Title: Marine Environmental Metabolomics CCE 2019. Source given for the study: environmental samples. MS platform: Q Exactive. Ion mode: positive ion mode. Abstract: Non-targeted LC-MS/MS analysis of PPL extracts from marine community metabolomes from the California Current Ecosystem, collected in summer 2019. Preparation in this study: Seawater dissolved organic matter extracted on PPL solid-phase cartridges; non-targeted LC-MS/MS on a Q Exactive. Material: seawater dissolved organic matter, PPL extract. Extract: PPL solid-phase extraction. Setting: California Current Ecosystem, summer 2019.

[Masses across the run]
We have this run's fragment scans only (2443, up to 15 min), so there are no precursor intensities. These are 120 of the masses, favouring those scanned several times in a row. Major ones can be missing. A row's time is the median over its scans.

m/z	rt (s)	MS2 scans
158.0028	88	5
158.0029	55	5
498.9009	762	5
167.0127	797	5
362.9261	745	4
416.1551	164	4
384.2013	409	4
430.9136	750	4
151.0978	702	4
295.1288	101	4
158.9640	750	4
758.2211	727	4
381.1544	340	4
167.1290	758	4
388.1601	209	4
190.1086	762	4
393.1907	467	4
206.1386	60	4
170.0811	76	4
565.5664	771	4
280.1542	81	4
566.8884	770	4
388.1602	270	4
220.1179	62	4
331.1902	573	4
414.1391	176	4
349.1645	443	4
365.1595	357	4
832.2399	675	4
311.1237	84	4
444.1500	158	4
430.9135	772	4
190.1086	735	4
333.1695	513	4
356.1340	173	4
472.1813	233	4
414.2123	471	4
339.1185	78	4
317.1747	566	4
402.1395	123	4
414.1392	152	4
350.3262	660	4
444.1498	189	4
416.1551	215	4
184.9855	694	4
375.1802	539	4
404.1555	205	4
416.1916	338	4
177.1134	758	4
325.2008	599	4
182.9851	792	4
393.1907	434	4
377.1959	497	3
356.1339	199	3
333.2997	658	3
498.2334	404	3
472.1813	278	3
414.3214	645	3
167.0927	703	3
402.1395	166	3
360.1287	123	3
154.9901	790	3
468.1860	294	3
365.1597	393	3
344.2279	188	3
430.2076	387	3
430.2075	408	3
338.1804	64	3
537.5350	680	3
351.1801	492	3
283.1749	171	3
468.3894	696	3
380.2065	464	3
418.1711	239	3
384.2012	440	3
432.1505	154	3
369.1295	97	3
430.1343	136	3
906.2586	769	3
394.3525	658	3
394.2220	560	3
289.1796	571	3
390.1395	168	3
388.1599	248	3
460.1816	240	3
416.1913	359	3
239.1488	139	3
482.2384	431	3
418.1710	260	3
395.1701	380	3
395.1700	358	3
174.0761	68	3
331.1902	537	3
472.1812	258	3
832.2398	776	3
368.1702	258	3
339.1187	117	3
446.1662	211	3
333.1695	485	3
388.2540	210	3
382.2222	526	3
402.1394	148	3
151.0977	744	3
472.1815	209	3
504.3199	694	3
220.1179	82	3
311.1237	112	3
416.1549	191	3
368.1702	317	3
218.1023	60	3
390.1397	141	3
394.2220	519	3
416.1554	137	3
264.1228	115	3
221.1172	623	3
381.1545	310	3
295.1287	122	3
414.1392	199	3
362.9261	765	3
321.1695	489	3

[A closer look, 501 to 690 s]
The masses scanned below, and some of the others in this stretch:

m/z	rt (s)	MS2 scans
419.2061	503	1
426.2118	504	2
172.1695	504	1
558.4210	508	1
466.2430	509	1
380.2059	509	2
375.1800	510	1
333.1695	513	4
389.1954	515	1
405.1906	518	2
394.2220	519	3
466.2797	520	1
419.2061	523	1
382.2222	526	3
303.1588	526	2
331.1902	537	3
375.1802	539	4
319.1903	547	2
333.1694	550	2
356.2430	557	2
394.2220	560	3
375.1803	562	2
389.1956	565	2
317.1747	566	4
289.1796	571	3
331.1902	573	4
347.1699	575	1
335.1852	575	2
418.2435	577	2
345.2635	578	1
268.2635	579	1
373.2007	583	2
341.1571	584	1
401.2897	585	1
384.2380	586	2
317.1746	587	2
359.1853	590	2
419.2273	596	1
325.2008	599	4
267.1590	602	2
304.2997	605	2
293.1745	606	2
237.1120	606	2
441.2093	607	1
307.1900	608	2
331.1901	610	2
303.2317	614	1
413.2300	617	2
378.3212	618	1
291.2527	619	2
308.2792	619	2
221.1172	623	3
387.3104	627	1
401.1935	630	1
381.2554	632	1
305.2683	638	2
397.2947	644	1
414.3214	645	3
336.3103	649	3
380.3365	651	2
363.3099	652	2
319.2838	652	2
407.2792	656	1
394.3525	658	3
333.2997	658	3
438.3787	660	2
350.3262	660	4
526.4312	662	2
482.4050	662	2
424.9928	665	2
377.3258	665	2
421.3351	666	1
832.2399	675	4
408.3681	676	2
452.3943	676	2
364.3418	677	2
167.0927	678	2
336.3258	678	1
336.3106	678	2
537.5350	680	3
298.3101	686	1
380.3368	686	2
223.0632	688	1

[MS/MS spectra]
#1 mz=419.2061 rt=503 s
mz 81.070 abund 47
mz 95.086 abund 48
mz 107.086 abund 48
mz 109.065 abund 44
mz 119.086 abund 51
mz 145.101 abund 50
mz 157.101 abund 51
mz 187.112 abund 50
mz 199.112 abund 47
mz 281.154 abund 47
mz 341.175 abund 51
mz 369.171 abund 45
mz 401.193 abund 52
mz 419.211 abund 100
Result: Tentative composition C23H31O7+.
Peak assignments:
m/z 81.070 C6H9+
m/z 95.086 C7H11+
m/z 107.086 C8H11+
m/z 109.065 C7H9O+
m/z 119.086 C9H11+
m/z 145.101 C11H13+
m/z 157.101 C12H13+
m/z 187.112 C13H15O+
m/z 199.112 C14H15O+
m/z 281.154 C19H21O2+
m/z 341.175 C21H25O4+ loss of C2H6O3
m/z 369.171 C22H25O5+
m/z 419.211 C23H31O7+ (precursor)

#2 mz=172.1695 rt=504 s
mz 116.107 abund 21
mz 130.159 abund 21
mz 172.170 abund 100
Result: Ion C10H22NO+, likely [M+H]+ of C10H21NO; structure open. Class: Carboxylic acids and derivatives.
Peak assignments:
m/z 116.107 C6H14NO+ loss of C4H8
m/z 130.159 C8H20N+ loss of C2H2O
m/z 172.170 C10H22NO+ (precursor)
Chance of each structure for C10H21NO [M+H]+:
N,N-Dibutylacetamide, CCCCN(CCCC)C(C)=O (0.39)
not listed (0.61)

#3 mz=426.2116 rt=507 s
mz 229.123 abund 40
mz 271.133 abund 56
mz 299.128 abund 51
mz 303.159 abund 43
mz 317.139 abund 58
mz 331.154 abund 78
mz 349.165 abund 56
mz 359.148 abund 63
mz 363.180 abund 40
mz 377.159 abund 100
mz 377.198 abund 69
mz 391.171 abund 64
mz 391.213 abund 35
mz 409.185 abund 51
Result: Ion C21H32NO8+, likely [M+NH4]+ of C21H28O8; structure open.
Peak assignments:
m/z 229.123 C15H17O2+
m/z 299.128 C18H19O4+
m/z 303.159 C18H23O4+
m/z 317.139 C18H21O5+
m/z 331.154 C19H23O5+
m/z 349.165 C19H25O6+ loss of C2H7NO2
m/z 359.148 C20H23O6+
m/z 363.180 C20H27O6+ loss of CH5NO2
m/z 409.185 C21H29O8+ loss of NH3

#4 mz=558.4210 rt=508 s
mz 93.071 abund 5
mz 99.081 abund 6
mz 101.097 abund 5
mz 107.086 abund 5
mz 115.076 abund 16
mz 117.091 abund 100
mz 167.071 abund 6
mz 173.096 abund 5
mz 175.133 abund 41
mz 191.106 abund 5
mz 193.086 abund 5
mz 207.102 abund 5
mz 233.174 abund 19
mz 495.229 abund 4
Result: [M+NH4]+ of C27H56O10; best candidate, uncertain: PPG (9), CC(O)COC(C)COC(C)COC(C)COC(C)COC(C)COC(C)COC(C)COC(C)CO. Class: Organooxygen compounds.
Peak assignments:
m/z 93.071 C7H9+
m/z 99.081 C6H11O+
m/z 101.097 C6H13O+
m/z 107.086 C8H11+
m/z 115.076 C6H11O2+
m/z 117.091 C6H13O2+
m/z 167.071 C9H11O3+
m/z 173.096 C12H13O+
m/z 175.133 C9H19O3+
m/z 191.106 C12H15O2+
m/z 193.086 C11H13O3+
m/z 207.102 C12H15O3+
Chance of each structure for C27H56O10 [M+NH4]+:
PPG (9), CC(O)COC(C)COC(C)COC(C)COC(C)COC(C)COC(C)COC(C)COC(C)CO (0.63)
not listed (0.37)

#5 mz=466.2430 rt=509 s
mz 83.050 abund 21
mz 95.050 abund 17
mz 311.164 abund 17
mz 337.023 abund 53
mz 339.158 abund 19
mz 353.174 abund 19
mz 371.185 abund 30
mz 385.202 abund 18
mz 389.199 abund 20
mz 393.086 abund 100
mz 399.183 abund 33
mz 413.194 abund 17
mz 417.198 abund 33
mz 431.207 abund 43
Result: Ion C24H36NO8+, likely [M+NH4]+ of C24H32O8; structure open.

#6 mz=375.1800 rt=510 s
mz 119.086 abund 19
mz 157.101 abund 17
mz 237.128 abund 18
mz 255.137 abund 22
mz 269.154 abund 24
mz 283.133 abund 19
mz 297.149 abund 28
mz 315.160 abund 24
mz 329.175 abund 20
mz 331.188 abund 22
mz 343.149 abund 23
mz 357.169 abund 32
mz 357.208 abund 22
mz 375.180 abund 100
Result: The ion is C21H27O6+.
Peak assignments:
m/z 119.086 C9H11+
m/z 157.101 C12H13+
m/z 237.128 C17H17O+
m/z 269.154 C18H21O2+
m/z 283.133 C18H19O3+ loss of C3H8O3
m/z 297.149 C19H21O3+ loss of C2H6O3
m/z 315.160 C19H23O4+ loss of C2H4O2
m/z 329.175 C20H25O4+ loss of CH2O2
m/z 375.180 C21H27O6+ (precursor)

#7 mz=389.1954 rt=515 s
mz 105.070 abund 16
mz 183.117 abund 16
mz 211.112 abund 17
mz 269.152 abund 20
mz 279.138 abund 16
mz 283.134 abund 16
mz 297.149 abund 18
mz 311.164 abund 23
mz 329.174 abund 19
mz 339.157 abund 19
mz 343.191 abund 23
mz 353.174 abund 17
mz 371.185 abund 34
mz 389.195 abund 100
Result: Ion C22H29O6+, likely [M+H]+ of C22H28O6; structure open.
Peak assignments:
m/z 105.070 C8H9+
m/z 183.117 C14H15+
m/z 211.112 C15H15O+
m/z 279.138 C19H19O2+
m/z 283.134 C18H19O3+
m/z 297.149 C19H21O3+ loss of C3H8O3
m/z 311.164 C20H23O3+ loss of C2H6O3
m/z 343.191 C21H27O4+ loss of CH2O2
m/z 371.185 C22H27O5+ loss of H2O
m/z 389.195 C22H29O6+ (precursor)

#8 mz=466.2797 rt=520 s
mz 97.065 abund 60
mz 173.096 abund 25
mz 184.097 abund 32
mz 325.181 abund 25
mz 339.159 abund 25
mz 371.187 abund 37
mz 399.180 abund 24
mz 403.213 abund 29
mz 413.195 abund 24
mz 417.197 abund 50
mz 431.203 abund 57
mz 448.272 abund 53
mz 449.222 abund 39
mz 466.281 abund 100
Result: Tentative composition C25H40NO7+.
Peak assignments:
m/z 97.065 C6H9O+
m/z 173.096 C12H13O+
m/z 184.097 C9H14NO3+
m/z 371.187 C22H27O5+
m/z 403.213 C23H31O6+
m/z 448.272 C25H38NO6+ loss of H2O
m/z 466.281 C25H40NO7+ (precursor)

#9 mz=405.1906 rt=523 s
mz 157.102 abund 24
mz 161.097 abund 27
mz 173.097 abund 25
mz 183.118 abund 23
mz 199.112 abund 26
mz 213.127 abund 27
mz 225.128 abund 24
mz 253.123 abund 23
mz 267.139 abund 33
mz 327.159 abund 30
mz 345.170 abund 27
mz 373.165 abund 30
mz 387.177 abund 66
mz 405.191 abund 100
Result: Ion C22H29O7+, likely [M+H]+ of C22H28O7; structure open.
Peak assignments:
m/z 157.102 C12H13+
m/z 161.097 C11H13O+
m/z 173.097 C12H13O+
m/z 183.118 C14H15+
m/z 199.112 C14H15O+
m/z 225.128 C16H17O+
m/z 253.123 C17H17O2+
m/z 267.139 C18H19O2+
m/z 327.159 C20H23O4+ loss of C2H6O3
m/z 345.170 C20H25O5+ loss of C2H4O2
m/z 373.165 C21H25O6+ loss of CH4O
m/z 405.191 C22H29O7+ (precursor)
Chance of each structure for C22H28O7 [M+H]+:
COC(=O)C1CC(OC)C(=O)C2C1(C)CCC1C(=O)OC(c3ccoc3)CC12C (0.30)
C=C(C)C(CC(=O)OC)C1=CC2C(=O)OC3CC(C)(O)C(C32)C12CC(=O)CC2O (0.03)
not listed (0.67)

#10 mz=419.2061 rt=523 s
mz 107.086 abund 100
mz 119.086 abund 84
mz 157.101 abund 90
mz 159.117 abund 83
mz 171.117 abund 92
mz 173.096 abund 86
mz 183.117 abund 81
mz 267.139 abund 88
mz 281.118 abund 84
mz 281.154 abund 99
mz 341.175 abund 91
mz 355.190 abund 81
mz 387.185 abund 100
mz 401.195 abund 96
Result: Tentative composition C23H31O7+.
Peak assignments:
m/z 107.086 C8H11+
m/z 119.086 C9H11+
m/z 157.101 C12H13+
m/z 159.117 C12H15+
m/z 171.117 C13H15+
m/z 173.096 C12H13O+
m/z 183.117 C14H15+
m/z 267.139 C18H19O2+
m/z 281.154 C19H21O2+
m/z 341.175 C21H25O4+ loss of C2H6O3

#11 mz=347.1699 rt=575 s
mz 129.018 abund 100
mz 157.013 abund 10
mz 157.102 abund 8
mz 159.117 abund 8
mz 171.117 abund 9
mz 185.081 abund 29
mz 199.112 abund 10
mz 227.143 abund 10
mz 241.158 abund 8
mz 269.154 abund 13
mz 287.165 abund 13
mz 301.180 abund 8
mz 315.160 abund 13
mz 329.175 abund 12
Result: Tentative composition C16H27O8+.
Peak assignments:
m/z 129.018 C5H5O4+
m/z 157.013 C6H5O5+
m/z 157.102 C12H13+
m/z 159.117 C12H15+
m/z 171.117 C13H15+
m/z 185.081 C9H13O4+
m/z 199.112 C14H15O+

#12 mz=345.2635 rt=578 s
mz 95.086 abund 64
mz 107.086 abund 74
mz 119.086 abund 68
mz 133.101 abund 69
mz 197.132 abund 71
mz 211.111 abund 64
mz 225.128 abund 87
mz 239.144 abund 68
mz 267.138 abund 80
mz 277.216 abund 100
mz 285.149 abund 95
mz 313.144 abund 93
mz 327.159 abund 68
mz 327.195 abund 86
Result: The ion is C19H37O5+. Another ion of the same compound would help confirm this.

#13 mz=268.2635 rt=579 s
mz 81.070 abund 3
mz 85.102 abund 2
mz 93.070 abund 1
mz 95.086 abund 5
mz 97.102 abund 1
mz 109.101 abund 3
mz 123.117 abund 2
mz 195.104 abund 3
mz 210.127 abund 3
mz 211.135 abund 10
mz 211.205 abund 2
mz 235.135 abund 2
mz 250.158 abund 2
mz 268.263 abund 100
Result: The ion is C17H34NO+. A better scan would help confirm this.

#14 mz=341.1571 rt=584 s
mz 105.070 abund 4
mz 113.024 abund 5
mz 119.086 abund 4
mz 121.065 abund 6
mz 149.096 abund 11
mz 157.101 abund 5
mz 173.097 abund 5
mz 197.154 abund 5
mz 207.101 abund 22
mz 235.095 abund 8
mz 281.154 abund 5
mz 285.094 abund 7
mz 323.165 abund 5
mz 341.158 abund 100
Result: Ion C15H26NaO7+, likely [M+Na]+ of C15H26O7; structure open. Class: Carboxylic acids and derivatives. Another ion of the same compound would help confirm this.
Peak assignments:
m/z 105.070 C8H9+
m/z 113.024 C5H5O3+
m/z 119.086 C9H11+
m/z 121.065 C8H9O+
m/z 149.096 C10H13O+
m/z 157.101 C12H13+
m/z 173.097 C12H13O+
m/z 197.154 C12H21O2+
m/z 207.101 C12H15O3+
m/z 235.095 C11H16NaO4+
m/z 341.158 C15H26NaO7+ (precursor)

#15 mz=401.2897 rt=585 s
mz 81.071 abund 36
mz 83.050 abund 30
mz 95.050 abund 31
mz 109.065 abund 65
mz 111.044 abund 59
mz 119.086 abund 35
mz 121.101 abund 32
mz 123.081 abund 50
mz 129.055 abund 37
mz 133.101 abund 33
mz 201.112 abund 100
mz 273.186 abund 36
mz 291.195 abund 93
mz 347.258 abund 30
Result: Tentative composition C22H41O6+.
Peak assignments:
m/z 81.071 C6H9+
m/z 83.050 C5H7O+
m/z 95.050 C6H7O+
m/z 109.065 C7H9O+
m/z 111.044 C6H7O2+
m/z 119.086 C9H11+
m/z 121.101 C9H13+
m/z 123.081 C8H11O+
m/z 129.055 C6H9O3+
m/z 133.101 C10H13+
m/z 201.112 C10H17O4+
m/z 347.258 C22H35O3+ loss of 3 H2O

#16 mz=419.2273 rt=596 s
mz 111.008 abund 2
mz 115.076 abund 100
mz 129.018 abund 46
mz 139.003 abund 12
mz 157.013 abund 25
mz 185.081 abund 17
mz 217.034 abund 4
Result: [M+H]+ of C20H34O9; a weak lead is CCCCOC(=O)COC(=O)CC(O)(CC(=O)OCCCC)C(=O)OCCCC or something close to it. Class: Carboxylic acids and derivatives.
Peak assignments:
m/z 115.076 C6H11O2+
m/z 129.018 C5H5O4+
m/z 157.013 C6H5O5+
m/z 185.081 C9H13O4+

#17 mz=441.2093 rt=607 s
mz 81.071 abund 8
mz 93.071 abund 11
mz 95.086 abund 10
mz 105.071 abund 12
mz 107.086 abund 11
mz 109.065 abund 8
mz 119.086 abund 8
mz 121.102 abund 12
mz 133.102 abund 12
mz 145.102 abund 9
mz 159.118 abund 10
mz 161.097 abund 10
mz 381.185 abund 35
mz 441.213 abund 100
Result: Ion C20H34NaO9+, likely [M+Na]+ of C20H34O9; structure open. A better scan would help confirm this.
Peak assignments:
m/z 81.071 C6H9+
m/z 93.071 C7H9+
m/z 95.086 C7H11+
m/z 105.071 C8H9+
m/z 107.086 C8H11+
m/z 109.065 C7H9O+
m/z 119.086 C9H11+
m/z 121.102 C9H13+
m/z 133.102 C10H13+
m/z 145.102 C11H13+
m/z 159.118 C12H15+
m/z 161.097 C11H13O+
m/z 441.213 C20H34NaO9+ (precursor)

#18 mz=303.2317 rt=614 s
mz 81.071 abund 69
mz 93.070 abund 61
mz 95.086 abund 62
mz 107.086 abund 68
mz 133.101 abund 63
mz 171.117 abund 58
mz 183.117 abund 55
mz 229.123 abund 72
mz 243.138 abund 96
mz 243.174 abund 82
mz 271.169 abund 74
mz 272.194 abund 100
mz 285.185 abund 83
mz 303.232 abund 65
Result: The ion is C20H31O2+.
Peak assignments:
m/z 81.071 C6H9+
m/z 93.070 C7H9+
m/z 95.086 C7H11+
m/z 107.086 C8H11+
m/z 133.101 C10H13+
m/z 171.117 C13H15+
m/z 243.174 C17H23O+ loss of C3H8O
m/z 303.232 C20H31O2+ (precursor)

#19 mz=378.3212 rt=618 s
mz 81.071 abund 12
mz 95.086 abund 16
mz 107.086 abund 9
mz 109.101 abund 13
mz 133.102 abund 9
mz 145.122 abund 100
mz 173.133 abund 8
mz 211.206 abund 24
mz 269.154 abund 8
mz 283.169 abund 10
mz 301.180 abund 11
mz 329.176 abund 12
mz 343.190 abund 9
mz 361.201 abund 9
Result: Ion C20H44NO5+, likely [M+NH4]+ of C20H40O5; structure open.
Peak assignments:
m/z 81.071 C6H9+
m/z 95.086 C7H11+
m/z 107.086 C8H11+
m/z 109.101 C8H13+
m/z 133.102 C10H13+
m/z 145.122 C8H17O2+
m/z 173.133 C13H17+

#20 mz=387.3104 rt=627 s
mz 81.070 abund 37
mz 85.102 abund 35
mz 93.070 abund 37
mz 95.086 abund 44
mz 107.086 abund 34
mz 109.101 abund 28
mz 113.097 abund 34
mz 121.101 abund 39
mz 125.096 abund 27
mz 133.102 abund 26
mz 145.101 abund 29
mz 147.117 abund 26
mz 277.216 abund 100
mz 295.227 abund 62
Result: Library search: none. Formula candidates: C22H43O5+ 0.41. Low-mass fragments fit 147.117 C11H15+, 145.101 C11H13+, 133.102 C10H13+, 121.101 C9H13+, 113.097 C7H13O+, 109.101 C8H13+, 107.086 C8H11+, 95.086 C7H11+, 93.070 C7H9+, 85.102 C6H13+, 81.070 C6H9+.

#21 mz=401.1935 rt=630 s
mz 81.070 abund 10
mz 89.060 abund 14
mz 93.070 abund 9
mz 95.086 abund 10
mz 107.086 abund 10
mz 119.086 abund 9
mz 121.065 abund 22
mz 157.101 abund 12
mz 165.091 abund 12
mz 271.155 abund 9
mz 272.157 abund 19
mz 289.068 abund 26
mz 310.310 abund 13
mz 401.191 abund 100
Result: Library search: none. Formula: undetermined. Low-mass fragments fit 157.101 C12H13+, 121.065 C8H9O+, 119.086 C9H11+, 107.086 C8H11+, 95.086 C7H11+, 93.070 C7H9+, 89.060 C4H9O2+, 81.070 C6H9+. Possible markers: 89.060 (polyethylene glycol unit).

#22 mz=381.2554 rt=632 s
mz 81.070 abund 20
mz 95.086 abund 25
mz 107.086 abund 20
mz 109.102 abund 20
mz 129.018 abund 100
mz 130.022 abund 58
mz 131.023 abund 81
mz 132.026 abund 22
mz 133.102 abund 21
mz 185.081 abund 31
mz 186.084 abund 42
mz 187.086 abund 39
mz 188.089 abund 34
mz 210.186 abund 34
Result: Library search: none. Formula: undetermined. Low-mass fragments fit 133.102 C10H13+, 109.102 C8H13+, 107.086 C8H11+, 95.086 C7H11+, 81.070 C6H9+.

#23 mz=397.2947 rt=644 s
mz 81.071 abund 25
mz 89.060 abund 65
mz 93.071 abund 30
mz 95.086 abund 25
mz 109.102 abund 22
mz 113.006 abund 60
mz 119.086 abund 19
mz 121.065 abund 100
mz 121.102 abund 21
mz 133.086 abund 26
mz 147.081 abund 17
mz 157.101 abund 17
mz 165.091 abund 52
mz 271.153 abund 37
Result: Ion C23H41O5+, likely [M+H]+ of C23H40O5; structure open.
Peak assignments:
m/z 81.071 C6H9+
m/z 93.071 C7H9+
m/z 95.086 C7H11+
m/z 109.102 C8H13+
m/z 119.086 C9H11+
m/z 121.065 C8H9O+
m/z 121.102 C9H13+
m/z 147.081 C10H11O+
m/z 157.101 C12H13+
m/z 165.091 C10H13O2+

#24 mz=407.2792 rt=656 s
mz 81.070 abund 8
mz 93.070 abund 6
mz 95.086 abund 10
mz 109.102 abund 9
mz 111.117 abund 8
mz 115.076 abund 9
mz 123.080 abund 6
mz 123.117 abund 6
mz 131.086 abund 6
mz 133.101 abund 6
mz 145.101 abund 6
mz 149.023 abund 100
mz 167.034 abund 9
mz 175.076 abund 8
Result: Ion C24H39O5+, likely [M+H]+ of C24H38O5; structure open.
Peak assignments:
m/z 81.070 C6H9+
m/z 93.070 C7H9+
m/z 95.086 C7H11+
m/z 109.102 C8H13+
m/z 111.117 C8H15+
m/z 115.076 C6H11O2+
m/z 123.080 C8H11O+
m/z 123.117 C9H15+
m/z 131.086 C10H11+
m/z 133.101 C10H13+
m/z 145.101 C11H13+
m/z 149.023 C8H5O3+
m/z 167.034 C8H7O4+
m/z 175.076 C11H11O2+

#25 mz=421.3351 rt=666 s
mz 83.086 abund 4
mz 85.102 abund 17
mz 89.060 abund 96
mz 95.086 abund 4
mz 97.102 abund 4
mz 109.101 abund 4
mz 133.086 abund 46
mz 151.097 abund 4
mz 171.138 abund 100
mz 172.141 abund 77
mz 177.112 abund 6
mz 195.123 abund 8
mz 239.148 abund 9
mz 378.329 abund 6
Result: Tentative composition C22H46NO6+. What was isolated is the M+1 isotope of that ion.

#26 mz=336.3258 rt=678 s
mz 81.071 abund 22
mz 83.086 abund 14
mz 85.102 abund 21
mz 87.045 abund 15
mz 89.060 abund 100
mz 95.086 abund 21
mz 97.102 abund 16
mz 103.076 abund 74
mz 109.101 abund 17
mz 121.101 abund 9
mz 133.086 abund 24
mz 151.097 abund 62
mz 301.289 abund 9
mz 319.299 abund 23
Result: Tentative composition C22H42NO+. A better scan would help confirm this. Some main peaks are unassigned, so the spectrum may be mixed.

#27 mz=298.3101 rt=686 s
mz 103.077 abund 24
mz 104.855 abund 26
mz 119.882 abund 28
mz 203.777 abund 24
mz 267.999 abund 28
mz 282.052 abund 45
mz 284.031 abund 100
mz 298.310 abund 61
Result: Tentative composition C19H40NO+. Some main peaks are unassigned, so the spectrum may be mixed.

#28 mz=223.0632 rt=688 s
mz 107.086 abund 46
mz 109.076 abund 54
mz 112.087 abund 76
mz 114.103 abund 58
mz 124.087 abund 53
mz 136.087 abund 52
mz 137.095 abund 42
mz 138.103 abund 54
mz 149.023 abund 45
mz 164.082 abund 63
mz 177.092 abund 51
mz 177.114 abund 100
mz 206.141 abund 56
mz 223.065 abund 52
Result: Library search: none. Formula: undetermined. Low-mass fragments fit 164.082 C8H10N3O+, 124.087 C6H10N3+, 109.076 C6H9N2+, 107.086 C8H11+.

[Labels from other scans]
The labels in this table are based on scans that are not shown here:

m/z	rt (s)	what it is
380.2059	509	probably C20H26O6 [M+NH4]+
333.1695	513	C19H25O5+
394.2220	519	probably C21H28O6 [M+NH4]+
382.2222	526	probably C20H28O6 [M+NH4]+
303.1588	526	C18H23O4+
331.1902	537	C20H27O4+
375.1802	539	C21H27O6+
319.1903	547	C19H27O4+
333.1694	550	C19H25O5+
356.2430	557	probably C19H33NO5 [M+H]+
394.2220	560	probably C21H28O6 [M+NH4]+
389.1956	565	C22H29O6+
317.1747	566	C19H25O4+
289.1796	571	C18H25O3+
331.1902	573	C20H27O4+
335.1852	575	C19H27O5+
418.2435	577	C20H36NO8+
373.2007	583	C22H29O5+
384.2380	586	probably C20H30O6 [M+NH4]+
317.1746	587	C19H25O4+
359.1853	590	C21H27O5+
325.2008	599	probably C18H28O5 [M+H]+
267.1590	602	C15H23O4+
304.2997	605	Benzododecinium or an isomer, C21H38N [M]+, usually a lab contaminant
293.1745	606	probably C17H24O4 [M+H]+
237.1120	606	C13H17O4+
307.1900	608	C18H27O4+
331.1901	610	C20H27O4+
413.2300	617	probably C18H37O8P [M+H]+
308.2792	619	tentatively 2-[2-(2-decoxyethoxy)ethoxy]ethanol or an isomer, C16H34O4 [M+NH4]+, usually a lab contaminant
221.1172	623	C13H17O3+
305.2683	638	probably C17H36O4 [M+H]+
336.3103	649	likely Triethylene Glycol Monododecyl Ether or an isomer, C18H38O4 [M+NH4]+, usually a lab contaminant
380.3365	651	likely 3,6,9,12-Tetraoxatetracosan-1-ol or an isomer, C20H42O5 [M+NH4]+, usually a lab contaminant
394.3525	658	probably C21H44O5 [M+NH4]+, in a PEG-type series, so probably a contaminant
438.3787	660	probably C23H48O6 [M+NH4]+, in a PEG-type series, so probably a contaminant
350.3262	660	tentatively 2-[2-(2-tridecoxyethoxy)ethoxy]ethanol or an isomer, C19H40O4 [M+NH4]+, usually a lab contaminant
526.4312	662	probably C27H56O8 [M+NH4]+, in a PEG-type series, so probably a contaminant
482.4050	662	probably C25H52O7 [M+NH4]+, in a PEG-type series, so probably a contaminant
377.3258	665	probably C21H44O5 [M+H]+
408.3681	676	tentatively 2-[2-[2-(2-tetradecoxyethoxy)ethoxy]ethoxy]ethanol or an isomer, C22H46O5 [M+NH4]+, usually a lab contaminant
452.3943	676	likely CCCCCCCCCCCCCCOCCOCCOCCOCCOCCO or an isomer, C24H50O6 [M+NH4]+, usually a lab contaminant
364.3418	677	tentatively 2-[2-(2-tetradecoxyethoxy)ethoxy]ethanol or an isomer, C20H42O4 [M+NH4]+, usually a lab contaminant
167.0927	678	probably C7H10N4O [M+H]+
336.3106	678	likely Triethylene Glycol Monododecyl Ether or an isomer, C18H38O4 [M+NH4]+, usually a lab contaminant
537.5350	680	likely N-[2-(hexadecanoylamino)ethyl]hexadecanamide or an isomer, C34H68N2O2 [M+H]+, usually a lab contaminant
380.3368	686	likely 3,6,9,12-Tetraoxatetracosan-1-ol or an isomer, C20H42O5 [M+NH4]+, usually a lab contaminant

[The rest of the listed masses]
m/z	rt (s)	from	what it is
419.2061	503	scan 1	tentatively C23H31O7+
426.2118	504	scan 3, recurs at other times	probably C21H28O8 [M+NH4]+ (perhaps background, or a peak's tail)
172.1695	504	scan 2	probably C10H21NO [M+H]+
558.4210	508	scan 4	tentatively PPG (9), C27H56O10 [M+NH4]+, usually a lab contaminant
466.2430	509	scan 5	probably C24H32O8 [M+NH4]+
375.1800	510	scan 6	C21H27O6+
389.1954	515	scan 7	probably C22H28O6 [M+H]+
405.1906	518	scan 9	probably C22H28O7 [M+H]+
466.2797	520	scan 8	tentatively C25H40NO7+
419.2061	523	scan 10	tentatively C23H31O7+
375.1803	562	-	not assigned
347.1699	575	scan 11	tentatively C16H27O8+
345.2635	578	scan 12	probably C19H37O5+
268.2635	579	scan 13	probably C17H34NO+
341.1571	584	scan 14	probably C15H26O7 [M+Na]+
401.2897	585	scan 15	tentatively C22H41O6+
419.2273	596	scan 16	tentatively CCCCOC(=O)COC(=O)CC(O)(CC(=O)OCCCC)C(=O)OCCCC or an isomer, C20H34O9 [M+H]+, usually a lab contaminant
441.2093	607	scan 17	probably C20H34O9 [M+Na]+
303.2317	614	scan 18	C20H31O2+
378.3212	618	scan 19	probably C20H40O5 [M+NH4]+
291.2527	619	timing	probably [M+H]+ of the molecule that gives 308.2792 (tentatively 2-[2-(2-decoxyethoxy)ethoxy]ethanol or an isomer), usually a lab contaminant
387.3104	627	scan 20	not assigned
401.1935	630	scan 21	not assigned
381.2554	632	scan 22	not assigned
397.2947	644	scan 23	probably C23H40O5 [M+H]+
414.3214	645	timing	probably [M+NH4]+ of the molecule that gives 397.2947 (C23H40O5)
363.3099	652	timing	probably [M+H]+ of the molecule that gives 380.3365 (likely 3,6,9,12-Tetraoxatetracosan-1-ol or an isomer), usually a lab contaminant
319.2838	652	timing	probably [M+H]+ of the molecule that gives 336.3103 (likely Triethylene Glycol Monododecyl Ether or an isomer), usually a lab contaminant
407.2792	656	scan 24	probably C24H38O5 [M+H]+
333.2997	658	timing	probably [M+H]+ of the molecule that gives 350.3262 (tentatively 2-[2-(2-tridecoxyethoxy)ethoxy]ethanol or an isomer), usually a lab contaminant
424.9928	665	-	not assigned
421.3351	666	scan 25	perhaps an isotope peak of C22H46NO6+
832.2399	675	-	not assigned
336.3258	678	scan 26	tentatively C22H42NO+ (the spectrum may be mixed)
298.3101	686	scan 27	tentatively C19H40NO+ (the spectrum may be mixed)
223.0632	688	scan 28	not assigned

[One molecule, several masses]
- At 619 s, 2 masses probably come from one molecule, tentatively 2-[2-(2-decoxyethoxy)ethoxy]ethanol or an isomer (C16H34O4), usually a lab contaminant: 308.2792 [M+NH4]+ and 291.2527 [M+H]+.
- At 644 s, 2 masses probably come from one molecule, C23H40O5: 397.2947 [M+H]+ and 414.3214 [M+NH4]+.
- At 649 s, 2 masses probably come from one molecule, likely Triethylene Glycol Monododecyl Ether or an isomer (C18H38O4), usually a lab contaminant: 336.3103 [M+NH4]+ and 319.2838 [M+H]+.
- At 651 s, 2 masses probably come from one molecule, likely 3,6,9,12-Tetraoxatetracosan-1-ol or an isomer (C20H42O5), usually a lab contaminant: 380.3365 [M+NH4]+ and 363.3099 [M+H]+.
- At 660 s, 2 masses probably come from one molecule, tentatively 2-[2-(2-tridecoxyethoxy)ethoxy]ethanol or an isomer (C19H40O4), usually a lab contaminant: 350.3262 [M+NH4]+ and 333.2997 [M+H]+.